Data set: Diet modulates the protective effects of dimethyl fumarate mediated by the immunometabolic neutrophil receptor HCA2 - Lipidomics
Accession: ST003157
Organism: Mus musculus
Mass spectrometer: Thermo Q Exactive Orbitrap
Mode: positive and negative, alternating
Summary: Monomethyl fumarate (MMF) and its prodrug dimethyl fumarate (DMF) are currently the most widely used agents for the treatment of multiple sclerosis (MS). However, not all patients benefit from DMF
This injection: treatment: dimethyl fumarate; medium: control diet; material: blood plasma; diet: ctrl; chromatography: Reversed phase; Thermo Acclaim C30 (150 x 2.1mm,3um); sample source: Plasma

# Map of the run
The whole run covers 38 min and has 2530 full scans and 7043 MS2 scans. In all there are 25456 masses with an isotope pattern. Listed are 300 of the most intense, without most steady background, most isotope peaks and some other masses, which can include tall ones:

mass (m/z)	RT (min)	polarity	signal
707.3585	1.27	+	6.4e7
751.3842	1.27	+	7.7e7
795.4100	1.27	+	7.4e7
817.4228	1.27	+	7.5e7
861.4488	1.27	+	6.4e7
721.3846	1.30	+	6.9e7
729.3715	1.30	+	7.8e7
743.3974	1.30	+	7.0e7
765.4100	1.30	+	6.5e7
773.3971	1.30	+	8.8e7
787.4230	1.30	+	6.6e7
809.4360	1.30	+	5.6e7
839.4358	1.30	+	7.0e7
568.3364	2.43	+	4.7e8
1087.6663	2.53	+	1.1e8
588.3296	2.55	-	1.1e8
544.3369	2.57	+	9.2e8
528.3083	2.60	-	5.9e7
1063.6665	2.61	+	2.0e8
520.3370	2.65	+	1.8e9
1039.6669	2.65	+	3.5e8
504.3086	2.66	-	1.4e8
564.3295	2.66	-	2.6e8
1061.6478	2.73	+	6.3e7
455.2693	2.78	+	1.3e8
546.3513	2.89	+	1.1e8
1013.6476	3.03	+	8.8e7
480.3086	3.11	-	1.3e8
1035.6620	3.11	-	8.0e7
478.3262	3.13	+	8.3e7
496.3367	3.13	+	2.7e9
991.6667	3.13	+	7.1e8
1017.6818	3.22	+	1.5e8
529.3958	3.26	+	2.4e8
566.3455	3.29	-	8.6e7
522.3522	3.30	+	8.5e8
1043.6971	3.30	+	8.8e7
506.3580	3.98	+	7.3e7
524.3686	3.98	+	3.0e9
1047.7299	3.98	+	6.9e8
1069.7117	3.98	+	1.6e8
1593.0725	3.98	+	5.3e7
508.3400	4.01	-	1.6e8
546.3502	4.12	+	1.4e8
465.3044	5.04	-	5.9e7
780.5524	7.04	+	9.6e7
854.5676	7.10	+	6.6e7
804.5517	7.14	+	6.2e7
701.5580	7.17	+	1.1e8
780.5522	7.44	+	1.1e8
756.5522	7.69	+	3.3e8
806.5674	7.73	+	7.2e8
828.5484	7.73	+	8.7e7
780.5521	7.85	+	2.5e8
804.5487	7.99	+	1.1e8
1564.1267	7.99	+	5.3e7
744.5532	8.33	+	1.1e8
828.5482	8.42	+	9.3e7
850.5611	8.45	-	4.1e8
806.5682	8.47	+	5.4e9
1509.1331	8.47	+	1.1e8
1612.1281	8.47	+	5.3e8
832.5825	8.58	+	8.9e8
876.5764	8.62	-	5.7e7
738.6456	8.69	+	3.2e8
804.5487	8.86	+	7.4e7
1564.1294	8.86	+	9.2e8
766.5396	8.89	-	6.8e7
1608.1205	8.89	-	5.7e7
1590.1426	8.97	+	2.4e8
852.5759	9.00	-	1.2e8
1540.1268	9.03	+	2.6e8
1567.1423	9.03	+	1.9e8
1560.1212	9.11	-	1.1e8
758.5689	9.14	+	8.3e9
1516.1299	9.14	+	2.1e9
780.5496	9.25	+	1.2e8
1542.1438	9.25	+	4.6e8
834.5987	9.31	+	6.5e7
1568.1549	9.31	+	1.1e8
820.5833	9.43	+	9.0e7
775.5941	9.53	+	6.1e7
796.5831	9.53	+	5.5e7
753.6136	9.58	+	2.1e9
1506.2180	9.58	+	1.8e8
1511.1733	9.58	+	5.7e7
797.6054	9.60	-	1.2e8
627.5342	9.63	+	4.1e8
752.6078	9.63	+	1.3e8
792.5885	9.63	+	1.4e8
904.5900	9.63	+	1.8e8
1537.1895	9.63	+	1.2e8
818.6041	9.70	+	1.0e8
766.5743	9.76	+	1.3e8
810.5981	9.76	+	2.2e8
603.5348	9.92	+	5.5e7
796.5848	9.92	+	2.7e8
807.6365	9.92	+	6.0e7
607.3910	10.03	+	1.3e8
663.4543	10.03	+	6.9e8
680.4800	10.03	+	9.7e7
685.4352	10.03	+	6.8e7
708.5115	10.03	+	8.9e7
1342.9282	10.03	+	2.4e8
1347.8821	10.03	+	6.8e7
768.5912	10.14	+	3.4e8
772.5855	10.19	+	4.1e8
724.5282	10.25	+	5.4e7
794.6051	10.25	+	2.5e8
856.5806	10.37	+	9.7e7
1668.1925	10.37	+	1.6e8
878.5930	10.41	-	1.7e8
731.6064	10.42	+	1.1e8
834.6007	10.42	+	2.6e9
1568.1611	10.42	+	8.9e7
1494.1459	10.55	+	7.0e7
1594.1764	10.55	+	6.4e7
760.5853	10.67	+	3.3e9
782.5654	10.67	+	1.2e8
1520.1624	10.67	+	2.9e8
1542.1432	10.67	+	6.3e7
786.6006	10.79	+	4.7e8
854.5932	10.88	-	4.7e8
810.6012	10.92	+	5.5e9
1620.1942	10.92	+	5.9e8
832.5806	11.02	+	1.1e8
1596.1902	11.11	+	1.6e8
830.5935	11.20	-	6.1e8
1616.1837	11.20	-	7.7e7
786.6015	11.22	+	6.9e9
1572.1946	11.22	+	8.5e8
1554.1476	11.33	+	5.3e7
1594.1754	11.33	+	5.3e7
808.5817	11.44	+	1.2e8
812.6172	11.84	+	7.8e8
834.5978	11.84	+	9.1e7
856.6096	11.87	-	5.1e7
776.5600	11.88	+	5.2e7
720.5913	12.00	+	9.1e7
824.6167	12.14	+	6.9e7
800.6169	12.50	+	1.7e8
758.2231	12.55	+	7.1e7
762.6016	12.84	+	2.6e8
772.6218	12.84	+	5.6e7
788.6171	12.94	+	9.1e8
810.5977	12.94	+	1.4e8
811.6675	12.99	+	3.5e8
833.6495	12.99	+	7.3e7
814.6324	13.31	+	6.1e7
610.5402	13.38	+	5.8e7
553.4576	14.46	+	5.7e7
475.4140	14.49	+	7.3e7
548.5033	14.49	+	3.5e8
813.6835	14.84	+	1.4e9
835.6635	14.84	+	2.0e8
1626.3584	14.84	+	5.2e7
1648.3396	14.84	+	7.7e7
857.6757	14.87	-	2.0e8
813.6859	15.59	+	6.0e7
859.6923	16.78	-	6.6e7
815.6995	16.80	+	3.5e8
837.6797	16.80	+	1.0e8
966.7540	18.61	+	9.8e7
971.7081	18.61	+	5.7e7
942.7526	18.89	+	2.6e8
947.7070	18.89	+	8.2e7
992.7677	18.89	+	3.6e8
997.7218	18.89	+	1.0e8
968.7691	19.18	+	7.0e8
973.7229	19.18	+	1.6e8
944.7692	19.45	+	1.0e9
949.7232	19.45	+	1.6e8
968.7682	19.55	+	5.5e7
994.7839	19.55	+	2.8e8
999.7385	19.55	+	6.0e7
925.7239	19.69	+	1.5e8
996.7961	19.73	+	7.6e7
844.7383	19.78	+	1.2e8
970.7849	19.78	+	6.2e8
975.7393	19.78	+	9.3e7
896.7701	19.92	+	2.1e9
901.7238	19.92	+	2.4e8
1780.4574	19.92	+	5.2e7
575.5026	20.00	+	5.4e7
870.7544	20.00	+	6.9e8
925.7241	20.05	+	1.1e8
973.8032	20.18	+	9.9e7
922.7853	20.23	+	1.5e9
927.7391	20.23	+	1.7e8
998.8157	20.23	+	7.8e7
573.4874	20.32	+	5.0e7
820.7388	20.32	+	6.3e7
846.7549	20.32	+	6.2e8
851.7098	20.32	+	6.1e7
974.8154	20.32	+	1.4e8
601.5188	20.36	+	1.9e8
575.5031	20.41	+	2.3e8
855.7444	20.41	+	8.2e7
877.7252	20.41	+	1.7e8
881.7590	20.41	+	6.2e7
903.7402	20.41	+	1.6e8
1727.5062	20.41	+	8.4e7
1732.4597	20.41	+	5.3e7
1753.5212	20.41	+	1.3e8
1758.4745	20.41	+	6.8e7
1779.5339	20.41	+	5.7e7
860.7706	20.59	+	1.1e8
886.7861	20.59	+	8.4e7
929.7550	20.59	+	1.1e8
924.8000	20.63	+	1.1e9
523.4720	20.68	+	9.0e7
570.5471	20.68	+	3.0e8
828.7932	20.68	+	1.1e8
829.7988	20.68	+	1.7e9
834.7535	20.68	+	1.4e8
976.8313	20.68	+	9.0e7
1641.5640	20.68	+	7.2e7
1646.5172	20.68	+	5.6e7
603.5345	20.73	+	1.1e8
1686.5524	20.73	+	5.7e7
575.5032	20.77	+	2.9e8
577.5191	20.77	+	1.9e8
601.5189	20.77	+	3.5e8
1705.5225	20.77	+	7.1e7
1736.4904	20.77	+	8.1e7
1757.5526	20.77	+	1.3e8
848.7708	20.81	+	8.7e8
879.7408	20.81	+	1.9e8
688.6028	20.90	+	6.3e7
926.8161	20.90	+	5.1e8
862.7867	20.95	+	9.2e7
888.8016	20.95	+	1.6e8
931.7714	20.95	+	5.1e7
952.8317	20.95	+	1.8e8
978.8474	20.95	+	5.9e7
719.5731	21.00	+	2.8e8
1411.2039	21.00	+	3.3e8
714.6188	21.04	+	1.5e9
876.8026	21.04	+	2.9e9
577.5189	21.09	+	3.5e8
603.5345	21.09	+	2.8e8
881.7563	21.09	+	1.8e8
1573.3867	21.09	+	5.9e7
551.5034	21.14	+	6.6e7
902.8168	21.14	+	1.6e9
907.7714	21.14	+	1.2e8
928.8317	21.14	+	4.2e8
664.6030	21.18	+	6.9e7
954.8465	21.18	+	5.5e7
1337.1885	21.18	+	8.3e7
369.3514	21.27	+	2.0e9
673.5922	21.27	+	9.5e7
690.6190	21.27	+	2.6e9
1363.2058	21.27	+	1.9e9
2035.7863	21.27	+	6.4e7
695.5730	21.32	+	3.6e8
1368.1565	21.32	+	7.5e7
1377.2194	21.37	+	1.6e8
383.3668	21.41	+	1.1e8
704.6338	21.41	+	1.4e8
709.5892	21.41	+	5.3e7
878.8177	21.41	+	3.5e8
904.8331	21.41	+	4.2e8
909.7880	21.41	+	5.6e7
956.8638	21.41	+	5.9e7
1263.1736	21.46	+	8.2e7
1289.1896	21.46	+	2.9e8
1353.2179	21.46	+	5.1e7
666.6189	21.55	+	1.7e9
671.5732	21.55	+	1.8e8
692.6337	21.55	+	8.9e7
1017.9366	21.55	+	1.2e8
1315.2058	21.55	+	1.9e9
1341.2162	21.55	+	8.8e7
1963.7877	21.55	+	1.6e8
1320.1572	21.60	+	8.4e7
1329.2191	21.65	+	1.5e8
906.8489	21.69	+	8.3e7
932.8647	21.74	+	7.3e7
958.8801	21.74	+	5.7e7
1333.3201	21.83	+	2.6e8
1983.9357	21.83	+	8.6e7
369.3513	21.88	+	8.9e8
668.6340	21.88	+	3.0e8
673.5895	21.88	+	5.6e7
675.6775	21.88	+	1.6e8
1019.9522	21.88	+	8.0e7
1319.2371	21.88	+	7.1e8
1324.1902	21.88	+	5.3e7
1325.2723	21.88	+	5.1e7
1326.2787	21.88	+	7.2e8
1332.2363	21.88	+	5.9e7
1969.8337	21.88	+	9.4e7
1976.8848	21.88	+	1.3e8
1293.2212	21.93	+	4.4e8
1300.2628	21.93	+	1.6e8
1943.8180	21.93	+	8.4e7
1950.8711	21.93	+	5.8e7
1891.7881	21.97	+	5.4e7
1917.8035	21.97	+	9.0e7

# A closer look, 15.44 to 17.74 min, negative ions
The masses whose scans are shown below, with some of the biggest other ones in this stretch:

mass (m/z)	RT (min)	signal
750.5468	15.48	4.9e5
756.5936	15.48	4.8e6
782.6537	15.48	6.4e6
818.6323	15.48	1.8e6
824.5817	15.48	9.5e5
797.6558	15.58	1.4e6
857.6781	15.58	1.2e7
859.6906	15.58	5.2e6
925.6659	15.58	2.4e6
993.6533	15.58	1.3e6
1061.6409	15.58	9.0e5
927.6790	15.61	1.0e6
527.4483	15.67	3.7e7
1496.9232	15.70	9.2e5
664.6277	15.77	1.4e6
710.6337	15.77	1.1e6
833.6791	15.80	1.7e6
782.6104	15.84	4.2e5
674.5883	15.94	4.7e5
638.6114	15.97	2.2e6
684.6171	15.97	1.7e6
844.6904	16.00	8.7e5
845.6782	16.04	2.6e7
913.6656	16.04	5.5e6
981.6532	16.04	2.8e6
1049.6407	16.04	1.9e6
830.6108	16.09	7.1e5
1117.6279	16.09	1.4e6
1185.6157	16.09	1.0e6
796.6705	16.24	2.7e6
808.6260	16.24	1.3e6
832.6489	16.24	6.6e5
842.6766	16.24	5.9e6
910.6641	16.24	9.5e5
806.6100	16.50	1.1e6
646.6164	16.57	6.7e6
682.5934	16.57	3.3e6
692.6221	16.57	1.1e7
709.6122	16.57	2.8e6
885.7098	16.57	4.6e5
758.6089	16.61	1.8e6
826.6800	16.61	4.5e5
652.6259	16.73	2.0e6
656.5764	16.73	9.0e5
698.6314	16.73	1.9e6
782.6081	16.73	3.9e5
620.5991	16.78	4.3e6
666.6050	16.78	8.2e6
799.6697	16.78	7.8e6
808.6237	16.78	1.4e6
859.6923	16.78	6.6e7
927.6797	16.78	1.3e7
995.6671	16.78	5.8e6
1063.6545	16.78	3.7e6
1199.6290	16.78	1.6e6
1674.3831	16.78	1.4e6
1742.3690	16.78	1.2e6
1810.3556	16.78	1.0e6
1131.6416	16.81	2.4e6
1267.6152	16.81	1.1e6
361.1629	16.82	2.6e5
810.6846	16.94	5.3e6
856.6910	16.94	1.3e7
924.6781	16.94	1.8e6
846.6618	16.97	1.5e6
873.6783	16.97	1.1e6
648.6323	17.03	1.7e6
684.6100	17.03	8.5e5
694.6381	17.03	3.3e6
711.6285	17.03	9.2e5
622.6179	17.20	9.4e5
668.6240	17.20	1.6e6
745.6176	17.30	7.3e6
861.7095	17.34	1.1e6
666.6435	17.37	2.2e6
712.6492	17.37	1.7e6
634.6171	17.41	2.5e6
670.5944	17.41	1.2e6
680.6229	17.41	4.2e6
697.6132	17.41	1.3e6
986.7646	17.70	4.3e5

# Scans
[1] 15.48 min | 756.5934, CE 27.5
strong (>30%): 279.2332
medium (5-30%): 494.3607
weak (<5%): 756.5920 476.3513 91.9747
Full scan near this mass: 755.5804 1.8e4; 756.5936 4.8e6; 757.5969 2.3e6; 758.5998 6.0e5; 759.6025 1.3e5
Ion C43H83NO7P-, likely [M-H]- of C43H84NO7P; structure open. (p = 1.00).
Fragment ions: 756.5920: C43H83NO7P- precursor; 494.3607: C25H53NO6P-; 279.2332: C18H31O2-

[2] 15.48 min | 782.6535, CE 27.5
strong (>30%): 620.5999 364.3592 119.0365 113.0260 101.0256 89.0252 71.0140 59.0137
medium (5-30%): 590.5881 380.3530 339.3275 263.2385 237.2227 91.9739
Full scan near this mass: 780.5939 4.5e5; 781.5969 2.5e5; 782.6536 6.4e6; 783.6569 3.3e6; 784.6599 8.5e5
Lipid HexCer 40:1;O2 (C46H89NO8, [M-H]-); chains and positions are not fixed. (p = 0.95).
Fragment ions: 620.5999: C40H78NO3-; 590.5881: C39H76NO2-; 380.3530: C24H46NO2-; 364.3592: C24H46NO-; 339.3275: C22H43O2-; 263.2385: C18H31O-; 237.2227: C16H29O-; 119.0365: C4H7O4-; 113.0260: C5H5O3-; 101.0256: C4H5O3-; 89.0252: C3H5O3-; 71.0140: C3H3O2-; 59.0137: C2H3O2-

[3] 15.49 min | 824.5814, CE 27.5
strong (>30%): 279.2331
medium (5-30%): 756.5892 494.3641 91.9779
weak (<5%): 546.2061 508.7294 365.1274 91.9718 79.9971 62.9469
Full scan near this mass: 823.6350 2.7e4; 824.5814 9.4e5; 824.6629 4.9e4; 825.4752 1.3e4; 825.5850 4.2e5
Appears at about the same time as scan 1, and together they fit one molecule, C43H84NO7P, as [M-H]- there and [M-H+HCOONa]- here. Probably PE O-38:2, C43H84NO7P, as [M-H+HCOONa]-. Another ion of the same compound would help confirm this. (p = 0.82).
Fragment ions: 494.3641: C25H53NO6P-

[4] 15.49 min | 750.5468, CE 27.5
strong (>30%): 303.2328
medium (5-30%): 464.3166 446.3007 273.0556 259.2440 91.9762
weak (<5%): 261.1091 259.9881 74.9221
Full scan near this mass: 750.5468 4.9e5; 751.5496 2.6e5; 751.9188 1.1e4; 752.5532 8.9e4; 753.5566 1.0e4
Ion C43H77NO7P-, likely [M-H]- of C43H78NO7P; structure open. (p = 0.82). Likely class: Glycerophospholipids.
Fragment ions: 464.3166: C23H47NO6P-; 303.2328: C20H31O2-; 259.2440: C19H31-

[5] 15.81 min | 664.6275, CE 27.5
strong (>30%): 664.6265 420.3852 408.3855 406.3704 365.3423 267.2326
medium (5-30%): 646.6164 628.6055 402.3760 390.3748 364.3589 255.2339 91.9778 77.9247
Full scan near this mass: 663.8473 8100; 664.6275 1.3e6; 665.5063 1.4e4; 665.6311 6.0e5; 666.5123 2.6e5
Ion formula C42H82NO4-; adduct and structure open. (p = 0.97).
Fragment ions: 664.6265: C42H82NO4- precursor; 646.6164: C42H80NO3-; 628.6055: C42H78NO2-; 420.3852: C27H50NO2-; 408.3855: C26H50NO2-; 406.3704: C26H48NO2-; 390.3748: C26H48NO-; 365.3423: C24H45O2-; 364.3589: C24H46NO-; 267.2326: C17H31O2-; 255.2339: C16H31O2-

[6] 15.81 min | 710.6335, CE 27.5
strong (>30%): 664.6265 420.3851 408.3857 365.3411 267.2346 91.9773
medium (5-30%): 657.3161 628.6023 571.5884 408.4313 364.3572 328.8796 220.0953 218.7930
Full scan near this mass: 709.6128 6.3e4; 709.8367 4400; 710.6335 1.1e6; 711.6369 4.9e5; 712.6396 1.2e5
Ion formula C43H84NO6-; adduct and structure open. Another ion of the same compound would help confirm this. (p = 0.94).
Fragment ions: 664.6265: C42H82NO4-; 571.5884: C40H75O-; 420.3851: C27H50NO2-; 408.3857: C26H50NO2-; 365.3411: C24H45O2-; 364.3572: C24H46NO-; 267.2346: C17H31O2-

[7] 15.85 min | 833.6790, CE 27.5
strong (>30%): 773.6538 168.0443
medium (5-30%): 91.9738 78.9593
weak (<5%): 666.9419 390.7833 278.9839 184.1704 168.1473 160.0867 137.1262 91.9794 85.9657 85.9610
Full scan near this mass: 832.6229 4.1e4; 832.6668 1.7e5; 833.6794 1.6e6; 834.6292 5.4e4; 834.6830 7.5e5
Fragments are those of a sphingomyelin. Mass fits SM 40:0;O2, C45H93N2O6P, as [M+HCOO]-.
Fragment ions: 773.6538: C44H90N2O6P-; 168.0443: C4H11NO4P-; 78.9593: O3P-

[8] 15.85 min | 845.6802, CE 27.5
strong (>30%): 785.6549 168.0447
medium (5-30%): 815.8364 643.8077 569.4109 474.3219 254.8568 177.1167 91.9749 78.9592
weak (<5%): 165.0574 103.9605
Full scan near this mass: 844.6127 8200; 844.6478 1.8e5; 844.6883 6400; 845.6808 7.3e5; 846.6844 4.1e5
Lipid: SM 41:1;O2 (C46H93N2O6P, [M+HCOO]-).
Fragment ions: 785.6549: C45H90N2O6P-; 474.3219: C21H49NO8P-; 168.0447: C4H11NO4P-; 165.0574: C9H9O3-; 78.9592: O3P-

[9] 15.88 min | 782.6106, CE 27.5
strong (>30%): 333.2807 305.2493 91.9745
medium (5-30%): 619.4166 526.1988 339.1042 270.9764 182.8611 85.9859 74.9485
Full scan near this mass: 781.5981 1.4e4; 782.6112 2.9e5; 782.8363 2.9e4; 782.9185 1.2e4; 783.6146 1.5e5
Ion C45H85NO7P-, likely [M-H]- of C45H86NO7P; structure open. (p = 0.95). Likely class: Glycerophospholipids.
Fragment ions: 333.2807: C22H37O2-; 305.2493: C20H33O2-

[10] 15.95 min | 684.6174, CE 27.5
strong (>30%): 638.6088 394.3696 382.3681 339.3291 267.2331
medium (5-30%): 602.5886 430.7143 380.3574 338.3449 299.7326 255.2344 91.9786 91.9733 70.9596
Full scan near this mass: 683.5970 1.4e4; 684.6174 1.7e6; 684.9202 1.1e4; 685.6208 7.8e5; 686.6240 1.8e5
Ion formula C41H82NO6-; adduct and structure open. (p = 1.00).
Fragment ions: 638.6088: C40H80NO4-; 602.5886: C40H76NO2-; 394.3696: C25H48NO2-; 382.3681: C24H48NO2-; 380.3574: C24H46NO2-; 339.3291: C22H43O2-; 338.3449: C22H44NO-; 267.2331: C17H31O2-; 255.2344: C16H31O2-

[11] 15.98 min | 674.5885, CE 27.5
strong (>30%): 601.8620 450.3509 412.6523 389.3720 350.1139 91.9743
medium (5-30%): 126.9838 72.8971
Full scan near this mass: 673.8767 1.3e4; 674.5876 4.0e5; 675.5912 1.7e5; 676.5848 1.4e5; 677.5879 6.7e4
Elutes with scan 10, and the two masses fit one molecule, C40H81NO4, as [M+HCOO]- there and [M+Cl]- here. Going by this scan only: Likely inorganic or metal-containing ion. (p = 0.65)

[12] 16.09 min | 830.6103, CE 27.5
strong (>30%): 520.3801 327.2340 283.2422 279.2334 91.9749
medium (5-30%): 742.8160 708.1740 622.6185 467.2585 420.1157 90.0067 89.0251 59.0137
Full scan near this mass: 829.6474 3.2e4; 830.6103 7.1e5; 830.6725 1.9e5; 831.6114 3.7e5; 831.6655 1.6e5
Low-mass fragments fit 89.0251 C3H5O3-, 59.0137 C2H3O2-.

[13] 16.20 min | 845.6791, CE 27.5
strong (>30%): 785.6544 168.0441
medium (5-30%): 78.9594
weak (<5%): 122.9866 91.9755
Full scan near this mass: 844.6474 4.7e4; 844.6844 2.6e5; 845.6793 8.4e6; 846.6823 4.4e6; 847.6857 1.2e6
SM 41:1;O2, C46H93N2O6P, [M+HCOO]-; sphingomyelin by its class-specific fragments.
Fragment ions: 785.6544: C45H90N2O6P-; 168.0441: C4H11NO4P-; 78.9594: O3P-

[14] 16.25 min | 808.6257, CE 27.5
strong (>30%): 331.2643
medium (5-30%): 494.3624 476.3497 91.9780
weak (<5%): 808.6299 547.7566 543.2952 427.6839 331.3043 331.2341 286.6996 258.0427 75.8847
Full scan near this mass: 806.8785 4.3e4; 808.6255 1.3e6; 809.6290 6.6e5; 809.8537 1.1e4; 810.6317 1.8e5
A weak lead: PE O-42:4, C47H88NO7P, [M-H]-. (p = 0.53).
Fragment ions: 808.6299: C47H87NO7P- precursor; 494.3624: C25H53NO6P-; 476.3497: C25H51NO5P-; 331.2643: C22H35O2-

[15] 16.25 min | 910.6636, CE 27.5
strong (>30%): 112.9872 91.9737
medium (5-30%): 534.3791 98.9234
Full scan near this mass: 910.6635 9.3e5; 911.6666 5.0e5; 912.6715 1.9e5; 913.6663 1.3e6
Lipid HexCer 41:1;O2 (C47H91NO8, [M+CF3COO]-); chains and positions are not fixed. Another ion of the same compound would help confirm this. (p = 0.91).
Fragment ions: 112.9872: C2F3O2-

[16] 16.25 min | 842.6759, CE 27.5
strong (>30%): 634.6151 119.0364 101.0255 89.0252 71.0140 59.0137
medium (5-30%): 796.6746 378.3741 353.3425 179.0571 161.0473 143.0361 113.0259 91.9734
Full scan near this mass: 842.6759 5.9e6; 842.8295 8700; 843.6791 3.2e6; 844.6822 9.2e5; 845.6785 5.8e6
Appears at about the same time as scan 15, and together they fit one molecule, C47H91NO8, as [M+CF3COO]- there and [M+HCOO]- here. That would make the ion C48H92NO10-.
Fragment ions: 796.6746: C47H90NO8-; 634.6151: C41H80NO3-; 378.3741: C25H48NO-; 353.3425: C23H45O2-; 179.0571: C6H11O6-; 161.0473: C6H9O5-; 143.0361: C6H7O4-; 119.0364: C4H7O4-; 113.0259: C5H5O3-; 101.0255: C4H5O3-; 89.0252: C3H5O3-; 71.0140: C3H3O2-; 59.0137: C2H3O2-

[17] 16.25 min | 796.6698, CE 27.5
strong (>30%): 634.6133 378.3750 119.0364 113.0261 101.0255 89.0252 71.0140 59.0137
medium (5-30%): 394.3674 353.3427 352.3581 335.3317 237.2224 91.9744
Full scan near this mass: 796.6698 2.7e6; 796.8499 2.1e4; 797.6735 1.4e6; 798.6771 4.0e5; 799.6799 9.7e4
Appears at about the same time as scan 15, and together they fit one molecule, C47H91NO8, as [M+CF3COO]- there and [M-H]- here. That would make the ion C47H90NO8-.
Fragment ions: 634.6133: C41H80NO3-; 378.3750: C25H48NO-; 353.3427: C23H45O2-; 352.3581: C23H46NO-; 335.3317: C23H43O-; 237.2224: C16H29O-; 119.0364: C4H7O4-; 101.0255: C4H5O3-; 89.0252: C3H5O3-; 71.0140: C3H3O2-; 59.0137: C2H3O2-

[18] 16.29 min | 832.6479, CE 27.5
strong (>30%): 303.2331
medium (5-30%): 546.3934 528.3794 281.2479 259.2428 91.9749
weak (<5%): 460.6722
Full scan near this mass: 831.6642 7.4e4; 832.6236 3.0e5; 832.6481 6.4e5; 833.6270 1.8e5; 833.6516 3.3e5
Elutes with scan 15, and the two masses fit one molecule, C47H91NO8, as [M+CF3COO]- there and [M+Cl]- here. A weak lead: HexCer 41:1;O2, C47H91NO8, [M+Cl]-. Another ion of the same compound would help confirm this. (p = 0.65).
Fragment ions: 546.3934: C30H57ClNO5-; 303.2331: C20H31O2-; 281.2479: C18H33O2-; 259.2428: C19H31-

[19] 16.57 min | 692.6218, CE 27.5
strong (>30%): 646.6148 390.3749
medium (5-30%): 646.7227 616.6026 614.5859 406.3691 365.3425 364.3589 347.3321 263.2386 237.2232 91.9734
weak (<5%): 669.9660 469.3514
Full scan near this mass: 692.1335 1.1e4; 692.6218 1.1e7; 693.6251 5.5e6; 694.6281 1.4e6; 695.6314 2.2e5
Ion formula C43H82NO5-; adduct and structure open. (p = 1.00).
Fragment ions: 646.6148: C42H80NO3-; 616.6026: C41H78NO2-; 406.3691: C26H48NO2-; 390.3749: C26H48NO-; 365.3425: C24H45O2-; 364.3589: C24H46NO-; 347.3321: C24H43O-; 263.2386: C18H31O-; 237.2232: C16H29O-

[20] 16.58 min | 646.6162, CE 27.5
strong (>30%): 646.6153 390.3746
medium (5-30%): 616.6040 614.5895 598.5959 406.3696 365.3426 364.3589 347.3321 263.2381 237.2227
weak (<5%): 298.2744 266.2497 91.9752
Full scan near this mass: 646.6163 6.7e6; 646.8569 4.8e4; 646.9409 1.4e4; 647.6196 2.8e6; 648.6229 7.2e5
Elutes with scan 19, and the two masses fit one molecule, C42H81NO3, as [M+HCOO]- there and [M-H]- here. So this ion is probably C42H80NO3-.
Fragment ions: 646.6153: C42H80NO3- precursor; 616.6040: C41H78NO2-; 614.5895: C41H76NO2-; 598.5959: C41H76NO-; 406.3696: C26H48NO2-; 390.3746: C26H48NO-; 365.3426: C24H45O2-; 364.3589: C24H46NO-; 347.3321: C24H43O-; 263.2381: C18H31O-; 237.2227: C16H29O-

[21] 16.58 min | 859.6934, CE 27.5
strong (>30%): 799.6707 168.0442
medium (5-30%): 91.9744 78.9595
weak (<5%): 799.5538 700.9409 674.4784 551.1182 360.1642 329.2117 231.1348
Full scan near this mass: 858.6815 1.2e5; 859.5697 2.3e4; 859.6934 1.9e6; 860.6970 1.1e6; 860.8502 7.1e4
SM 42:1;O2, C47H95N2O6P, [M+HCOO]-; sphingomyelin by its class-specific fragments.
Fragment ions: 799.6707: C46H92N2O6P-; 168.0442: C4H11NO4P-; 78.9595: O3P-

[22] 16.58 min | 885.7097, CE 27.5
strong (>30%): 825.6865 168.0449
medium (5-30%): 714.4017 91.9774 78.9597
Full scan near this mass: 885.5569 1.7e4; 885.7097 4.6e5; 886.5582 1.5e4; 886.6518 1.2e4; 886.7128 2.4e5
sphingomyelin; SM 44:2;O2; C49H97N2O6P; [M+HCOO]-.
Fragment ions: 825.6865: C48H94N2O6P-; 78.9597: O3P-

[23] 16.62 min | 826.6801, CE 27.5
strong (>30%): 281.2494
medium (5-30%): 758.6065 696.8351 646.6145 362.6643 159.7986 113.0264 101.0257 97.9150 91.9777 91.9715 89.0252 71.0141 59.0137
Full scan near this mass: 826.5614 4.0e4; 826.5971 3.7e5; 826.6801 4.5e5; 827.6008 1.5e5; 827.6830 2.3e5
Best ion formula, uncertain: C48H92NO9-. Another ion of the same compound would help confirm this. (p = 0.72).
Fragment ions: 646.6145: C42H80NO3-; 281.2494: C18H33O2-; 101.0257: C4H5O3-; 89.0252: C3H5O3-; 71.0141: C3H3O2-; 59.0137: C2H3O2-

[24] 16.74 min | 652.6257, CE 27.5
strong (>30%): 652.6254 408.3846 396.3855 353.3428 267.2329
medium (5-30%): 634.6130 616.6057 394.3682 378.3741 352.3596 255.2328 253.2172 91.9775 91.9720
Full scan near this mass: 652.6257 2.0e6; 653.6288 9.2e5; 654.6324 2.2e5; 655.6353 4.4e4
Ion formula C41H82NO4-; adduct and structure open. (p = 0.98).
Fragment ions: 652.6254: C41H82NO4- precursor; 634.6130: C41H80NO3-; 616.6057: C41H78NO2-; 408.3846: C26H50NO2-; 396.3855: C25H50NO2-; 394.3682: C25H48NO2-; 378.3741: C25H48NO-; 353.3428: C23H45O2-; 352.3596: C23H46NO-; 267.2329: C17H31O2-; 255.2328: C16H31O2-; 253.2172: C16H29O2-

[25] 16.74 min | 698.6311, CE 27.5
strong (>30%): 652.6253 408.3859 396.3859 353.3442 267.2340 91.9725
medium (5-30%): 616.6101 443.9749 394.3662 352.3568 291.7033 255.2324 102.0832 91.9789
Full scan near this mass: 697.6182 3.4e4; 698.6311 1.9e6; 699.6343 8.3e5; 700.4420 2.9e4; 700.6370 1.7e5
Ion formula C42H84NO6-; adduct and structure open. (p = 1.00).
Fragment ions: 652.6253: C41H82NO4-; 616.6101: C41H78NO2-; 408.3859: C26H50NO2-; 396.3859: C25H50NO2-; 353.3442: C23H45O2-; 267.2340: C17H31O2-; 255.2324: C16H31O2-

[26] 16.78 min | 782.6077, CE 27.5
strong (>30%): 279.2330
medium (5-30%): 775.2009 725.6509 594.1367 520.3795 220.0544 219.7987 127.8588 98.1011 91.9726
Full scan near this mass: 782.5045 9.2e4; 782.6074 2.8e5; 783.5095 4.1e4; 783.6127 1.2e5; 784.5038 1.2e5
Ion C45H85NO7P-, likely [M-H]- of C45H86NO7P; structure open. (p = 0.73).
Fragment ions: 520.3795: C27H55NO6P-; 279.2330: C18H31O2-

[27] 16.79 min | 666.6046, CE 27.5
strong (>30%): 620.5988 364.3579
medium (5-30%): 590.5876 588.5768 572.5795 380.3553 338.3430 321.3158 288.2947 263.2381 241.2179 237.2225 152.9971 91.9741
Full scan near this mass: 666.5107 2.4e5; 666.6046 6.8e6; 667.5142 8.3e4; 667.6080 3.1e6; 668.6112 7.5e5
Ion formula C41H80NO5-; adduct and structure open. (p = 1.00).
Fragment ions: 620.5988: C40H78NO3-; 590.5876: C39H76NO2-; 588.5768: C39H74NO2-; 572.5795: C39H74NO-; 380.3553: C24H46NO2-; 364.3579: C24H46NO-; 338.3430: C22H44NO-; 321.3158: C22H41O-; 263.2381: C18H31O-; 241.2179: C15H29O2-; 237.2225: C16H29O-

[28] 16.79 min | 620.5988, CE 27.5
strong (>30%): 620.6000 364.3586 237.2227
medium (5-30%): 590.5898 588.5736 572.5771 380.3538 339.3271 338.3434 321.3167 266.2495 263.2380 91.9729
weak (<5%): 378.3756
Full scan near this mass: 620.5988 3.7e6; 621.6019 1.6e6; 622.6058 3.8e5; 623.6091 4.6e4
Comes out with scan 27, and the two masses fit one molecule, C40H79NO3, as [M+HCOO]- there and [M-H]- here. Tentative: Cer 40:1;O2 (C40H79NO3, [M-H]-).
Fragment ions: 620.6000: C40H78NO3- precursor; 590.5898: C39H76NO2-; 588.5736: C39H74NO2-; 572.5771: C39H74NO-; 380.3538: C24H46NO2-; 364.3586: C24H46NO-; 339.3271: C22H43O2-; 338.3434: C22H44NO-; 321.3167: C22H41O-; 263.2380: C18H31O-; 237.2227: C16H29O-

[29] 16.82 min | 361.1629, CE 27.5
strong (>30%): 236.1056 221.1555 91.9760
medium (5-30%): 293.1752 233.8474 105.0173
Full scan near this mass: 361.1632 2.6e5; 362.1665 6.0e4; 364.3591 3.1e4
Ranked ion formulas (unconfirmed): C20H25O6- 0.42.

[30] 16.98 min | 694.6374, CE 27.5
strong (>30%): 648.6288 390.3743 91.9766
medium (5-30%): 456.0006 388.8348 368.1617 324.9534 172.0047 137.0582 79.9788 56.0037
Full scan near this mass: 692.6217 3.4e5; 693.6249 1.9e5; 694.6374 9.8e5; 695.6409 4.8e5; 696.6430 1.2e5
Ion formula C43H84NO5-; adduct and structure open.

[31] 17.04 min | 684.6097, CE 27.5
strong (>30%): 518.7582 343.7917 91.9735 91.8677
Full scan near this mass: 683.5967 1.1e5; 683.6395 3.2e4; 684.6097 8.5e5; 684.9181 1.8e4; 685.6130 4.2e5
Comes out with scan 30, and together they fit one molecule, C42H83NO3, as [M+HCOO]- there and [M+Cl]- here. Without that clue: Likely inorganic or metal-containing ion. (p = 0.65)

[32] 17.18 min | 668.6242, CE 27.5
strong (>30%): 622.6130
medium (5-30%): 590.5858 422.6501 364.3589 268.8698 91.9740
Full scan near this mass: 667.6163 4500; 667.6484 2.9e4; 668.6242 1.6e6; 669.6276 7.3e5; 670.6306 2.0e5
Best ion formula, uncertain: C41H82NO5-. Another ion of the same compound would help confirm this. (p = 0.69).
Fragment ions: 622.6130: C40H80NO3-; 590.5858: C39H76NO2-; 364.3589: C24H46NO-

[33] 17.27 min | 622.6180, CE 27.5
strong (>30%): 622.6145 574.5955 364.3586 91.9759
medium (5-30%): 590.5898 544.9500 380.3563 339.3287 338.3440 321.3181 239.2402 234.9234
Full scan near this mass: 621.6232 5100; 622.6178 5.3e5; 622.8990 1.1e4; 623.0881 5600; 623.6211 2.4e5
A weak lead: Cer 40:0;O2, C40H81NO3, [M-H]-. (p = 0.52).
Fragment ions: 622.6145: C40H80NO3- precursor; 590.5898: C39H76NO2-; 574.5955: C39H76NO-; 380.3563: C24H46NO2-; 364.3586: C24H46NO-; 339.3287: C22H43O2-; 338.3440: C22H44NO-; 321.3181: C22H41O-; 239.2402: C16H31O-

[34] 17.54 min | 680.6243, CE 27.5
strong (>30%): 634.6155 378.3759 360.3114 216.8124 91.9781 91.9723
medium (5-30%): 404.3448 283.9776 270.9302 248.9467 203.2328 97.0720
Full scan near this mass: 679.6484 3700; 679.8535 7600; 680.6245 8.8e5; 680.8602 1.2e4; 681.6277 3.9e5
Best ion formula, uncertain: C42H82NO5-. This scan alone may not settle the call. Much of the strong signal is not assigned to this ion.

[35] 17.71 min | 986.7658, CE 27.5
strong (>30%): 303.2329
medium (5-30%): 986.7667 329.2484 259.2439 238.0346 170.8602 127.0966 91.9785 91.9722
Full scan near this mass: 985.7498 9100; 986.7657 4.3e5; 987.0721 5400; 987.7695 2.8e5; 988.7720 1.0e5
A weak lead: HexCer 52:6;O2, C58H103NO8, [M+HCOO]-. This scan alone may not settle the call. (p = 0.67).
Fragment ions: 986.7667: C59H104NO10- precursor; 329.2484: C22H33O2-; 303.2329: C20H31O2-; 259.2439: C19H31-

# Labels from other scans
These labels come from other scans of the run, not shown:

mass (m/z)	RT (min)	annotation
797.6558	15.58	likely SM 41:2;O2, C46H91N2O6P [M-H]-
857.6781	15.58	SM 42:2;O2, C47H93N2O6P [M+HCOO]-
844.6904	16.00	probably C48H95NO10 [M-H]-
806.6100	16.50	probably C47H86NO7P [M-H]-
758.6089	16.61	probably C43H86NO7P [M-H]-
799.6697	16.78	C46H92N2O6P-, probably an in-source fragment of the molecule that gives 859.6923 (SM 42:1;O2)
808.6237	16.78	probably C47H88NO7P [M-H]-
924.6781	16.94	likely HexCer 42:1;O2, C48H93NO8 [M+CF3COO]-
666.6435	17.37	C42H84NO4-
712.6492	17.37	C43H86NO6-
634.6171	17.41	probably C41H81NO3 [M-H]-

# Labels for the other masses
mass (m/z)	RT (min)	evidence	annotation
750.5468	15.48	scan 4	probably C43H78NO7P [M-H]-
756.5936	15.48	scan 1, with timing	probably [M-H]- of the molecule that gives 824.5817 (likely PE O-38:2)
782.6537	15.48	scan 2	HexCer 40:1;O2, C46H89NO8 [M-H]-
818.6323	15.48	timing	probably [M+Cl]- of the molecule that gives 782.6537 (HexCer 40:1;O2)
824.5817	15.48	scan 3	likely PE O-38:2, C43H84NO7P [M-H+HCOONa]-
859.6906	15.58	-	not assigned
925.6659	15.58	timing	probably [M+HCOO+HCOONa]- of the molecule that gives 857.6781 (SM 42:2;O2)
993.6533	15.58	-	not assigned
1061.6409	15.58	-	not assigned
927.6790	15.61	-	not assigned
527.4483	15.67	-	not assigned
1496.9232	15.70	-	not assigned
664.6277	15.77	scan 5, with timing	C42H82NO4-, probably an in-source fragment of the molecule that gives 710.6337 (C43H84NO6-)
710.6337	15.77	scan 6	probably C43H84NO6-
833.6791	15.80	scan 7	SM 40:0;O2, C45H93N2O6P [M+HCOO]-
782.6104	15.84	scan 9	probably C45H86NO7P [M-H]-
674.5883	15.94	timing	probably [M+Cl]- of the molecule that gives 684.6171 (C40H81NO4)
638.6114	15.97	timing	probably [M-H]- of the molecule that gives 684.6171 (C40H81NO4)
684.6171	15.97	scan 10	C41H82NO6-, which with 638.6114 and 674.5883 fits [M+HCOO]- of C40H81NO4
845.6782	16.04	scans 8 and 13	SM 41:1;O2, C46H93N2O6P [M+HCOO]-
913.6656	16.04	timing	probably [M+HCOO+HCOONa]- of the molecule that gives 845.6782 (SM 41:1;O2)
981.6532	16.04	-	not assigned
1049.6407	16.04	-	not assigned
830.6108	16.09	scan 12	not assigned
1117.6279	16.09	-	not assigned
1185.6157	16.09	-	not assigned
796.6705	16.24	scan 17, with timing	probably [M-H]- of the molecule that gives 910.6641 (likely HexCer 41:1;O2)
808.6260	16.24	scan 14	tentatively PE O-42:4, C47H88NO7P [M-H]-
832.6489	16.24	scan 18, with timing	probably [M+Cl]- of the molecule that gives 910.6641 (likely HexCer 41:1;O2)
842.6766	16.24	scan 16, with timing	probably [M+HCOO]- of the molecule that gives 910.6641 (likely HexCer 41:1;O2)
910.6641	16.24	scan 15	likely HexCer 41:1;O2, C47H91NO8 [M+CF3COO]-
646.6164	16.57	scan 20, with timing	probably [M-H]- of the molecule that gives 692.6221 (C42H81NO3)
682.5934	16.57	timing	probably [M+Cl]- of the molecule that gives 692.6221 (C42H81NO3)
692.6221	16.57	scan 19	C43H82NO5-, which with 646.6164, 682.5934 and 709.6122 fits [M+HCOO]- of C42H81NO3
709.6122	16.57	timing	probably [M+NO3]- of the molecule that gives 692.6221 (C42H81NO3)
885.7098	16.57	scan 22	SM 44:2;O2, C49H97N2O6P [M+HCOO]-
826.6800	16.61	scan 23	tentatively C48H92NO9-
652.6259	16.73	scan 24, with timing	C41H82NO4-, probably an in-source fragment of the molecule that gives 698.6314 (C42H84NO6-)
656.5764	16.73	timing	probably [M+Cl]- of the molecule that gives 620.5991 (tentatively Cer 40:1;O2 or an isomer)
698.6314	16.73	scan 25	C42H84NO6-
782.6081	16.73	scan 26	probably C45H86NO7P [M-H]-
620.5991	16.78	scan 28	tentatively Cer 40:1;O2 or an isomer, C40H79NO3 [M-H]-
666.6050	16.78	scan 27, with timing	probably [M+HCOO]- of the molecule that gives 620.5991 (tentatively Cer 40:1;O2 or an isomer)
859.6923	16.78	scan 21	SM 42:1;O2, C47H95N2O6P [M+HCOO]-
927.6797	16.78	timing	probably [M+HCOO+HCOONa]- of the molecule that gives 859.6923 (SM 42:1;O2)
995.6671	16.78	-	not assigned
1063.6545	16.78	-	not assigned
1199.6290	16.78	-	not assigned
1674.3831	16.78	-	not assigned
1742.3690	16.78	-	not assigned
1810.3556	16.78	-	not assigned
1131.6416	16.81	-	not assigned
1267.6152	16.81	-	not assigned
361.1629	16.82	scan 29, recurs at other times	not assigned (perhaps background, or a peak's tail)
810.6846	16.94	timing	probably [M-H]- of the molecule that gives 924.6781 (likely HexCer 42:1;O2)
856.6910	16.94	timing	probably [M+HCOO]- of the molecule that gives 924.6781 (likely HexCer 42:1;O2)
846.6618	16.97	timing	probably [M+Cl]- of the molecule that gives 924.6781 (likely HexCer 42:1;O2)
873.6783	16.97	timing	probably [M+NO3]- of the molecule that gives 924.6781 (likely HexCer 42:1;O2)
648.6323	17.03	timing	probably [M-H]- of the molecule that gives 694.6381 (C42H83NO3)
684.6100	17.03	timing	probably [M+Cl]- of the molecule that gives 694.6381 (C42H83NO3)
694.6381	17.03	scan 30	probably C43H84NO5-, which with 648.6323, 684.6100 and 711.6285 fits [M+HCOO]- of C42H83NO3
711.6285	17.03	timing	probably [M+NO3]- of the molecule that gives 694.6381 (C42H83NO3)
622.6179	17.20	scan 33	tentatively Cer 40:0;O2, C40H81NO3 [M-H]-
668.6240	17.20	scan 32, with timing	probably [M+HCOO]- of the molecule that gives 622.6179 (tentatively Cer 40:0;O2)
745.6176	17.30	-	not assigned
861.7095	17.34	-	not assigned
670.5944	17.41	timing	probably [M+Cl]- of the molecule that gives 634.6171 (C41H81NO3)
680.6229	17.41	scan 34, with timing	probably [M+HCOO]- of the molecule that gives 634.6171 (C41H81NO3)
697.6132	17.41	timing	probably [M+NO3]- of the molecule that gives 634.6171 (C41H81NO3)
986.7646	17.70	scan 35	tentatively HexCer 52:6;O2, C58H103NO8 [M+HCOO]-

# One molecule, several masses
- At 15.48 min, 2 masses probably come from one molecule, HexCer 40:1;O2 (C46H89NO8): 782.6537 [M-H]- and 818.6323 [M+Cl]-.
- At 15.48 min, 2 masses probably come from one molecule, likely PE O-38:2 (C43H84NO7P): 824.5817 [M-H+HCOONa]- and 756.5936 [M-H]-.
- At 15.58 min, 2 masses probably come from one molecule, SM 42:2;O2 (C47H93N2O6P): 857.6781 [M+HCOO]- and 925.6659 [M+HCOO+HCOONa]-.
- At 15.97 min, 3 masses probably come from one molecule, C40H81NO4: 684.6171 [M+HCOO]-, 638.6114 [M-H]- and 674.5883 [M+Cl]-.
- At 16.04 min, 2 masses probably come from one molecule, SM 41:1;O2 (C46H93N2O6P): 845.6782 [M+HCOO]- and 913.6656 [M+HCOO+HCOONa]-.
- At 16.24 min, 4 masses probably come from one molecule, likely HexCer 41:1;O2 (C47H91NO8): 910.6641 [M+CF3COO]-, 796.6705 [M-H]-, 842.6766 [M+HCOO]- and 832.6489 [M+Cl]-.
- At 16.57 min, 4 masses probably come from one molecule, C42H81NO3: 692.6221 [M+HCOO]-, 646.6164 [M-H]-, 682.5934 [M+Cl]- and 709.6122 [M+NO3]-.
- At 16.78 min, 3 masses probably come from one molecule, SM 42:1;O2 (C47H95N2O6P): 859.6923 [M+HCOO]-, 927.6797 [M+HCOO+HCOONa]- and 799.6697 fragment.
- At 16.78 min, 3 masses probably come from one molecule, tentatively Cer 40:1;O2 or an isomer (C40H79NO3): 620.5991 [M-H]-, 666.6050 [M+HCOO]- and 656.5764 [M+Cl]-.
- At 16.94 min, 5 masses probably come from one molecule, likely HexCer 42:1;O2 (C48H93NO8): 924.6781 [M+CF3COO]-, 810.6846 [M-H]-, 856.6910 [M+HCOO]-, 846.6618 [M+Cl]- and 873.6783 [M+NO3]-.
- At 17.03 min, 4 masses probably come from one molecule, C42H83NO3: 694.6381 [M+HCOO]-, 648.6323 [M-H]-, 684.6100 [M+Cl]- and 711.6285 [M+NO3]-.
- At 17.20 min, 2 masses probably come from one molecule, tentatively Cer 40:0;O2 (C40H81NO3): 622.6179 [M-H]- and 668.6240 [M+HCOO]-.
- At 17.41 min, 4 masses probably come from one molecule, C41H81NO3: 634.6171 [M-H]-, 680.6229 [M+HCOO]-, 670.5944 [M+Cl]- and 697.6132 [M+NO3]-.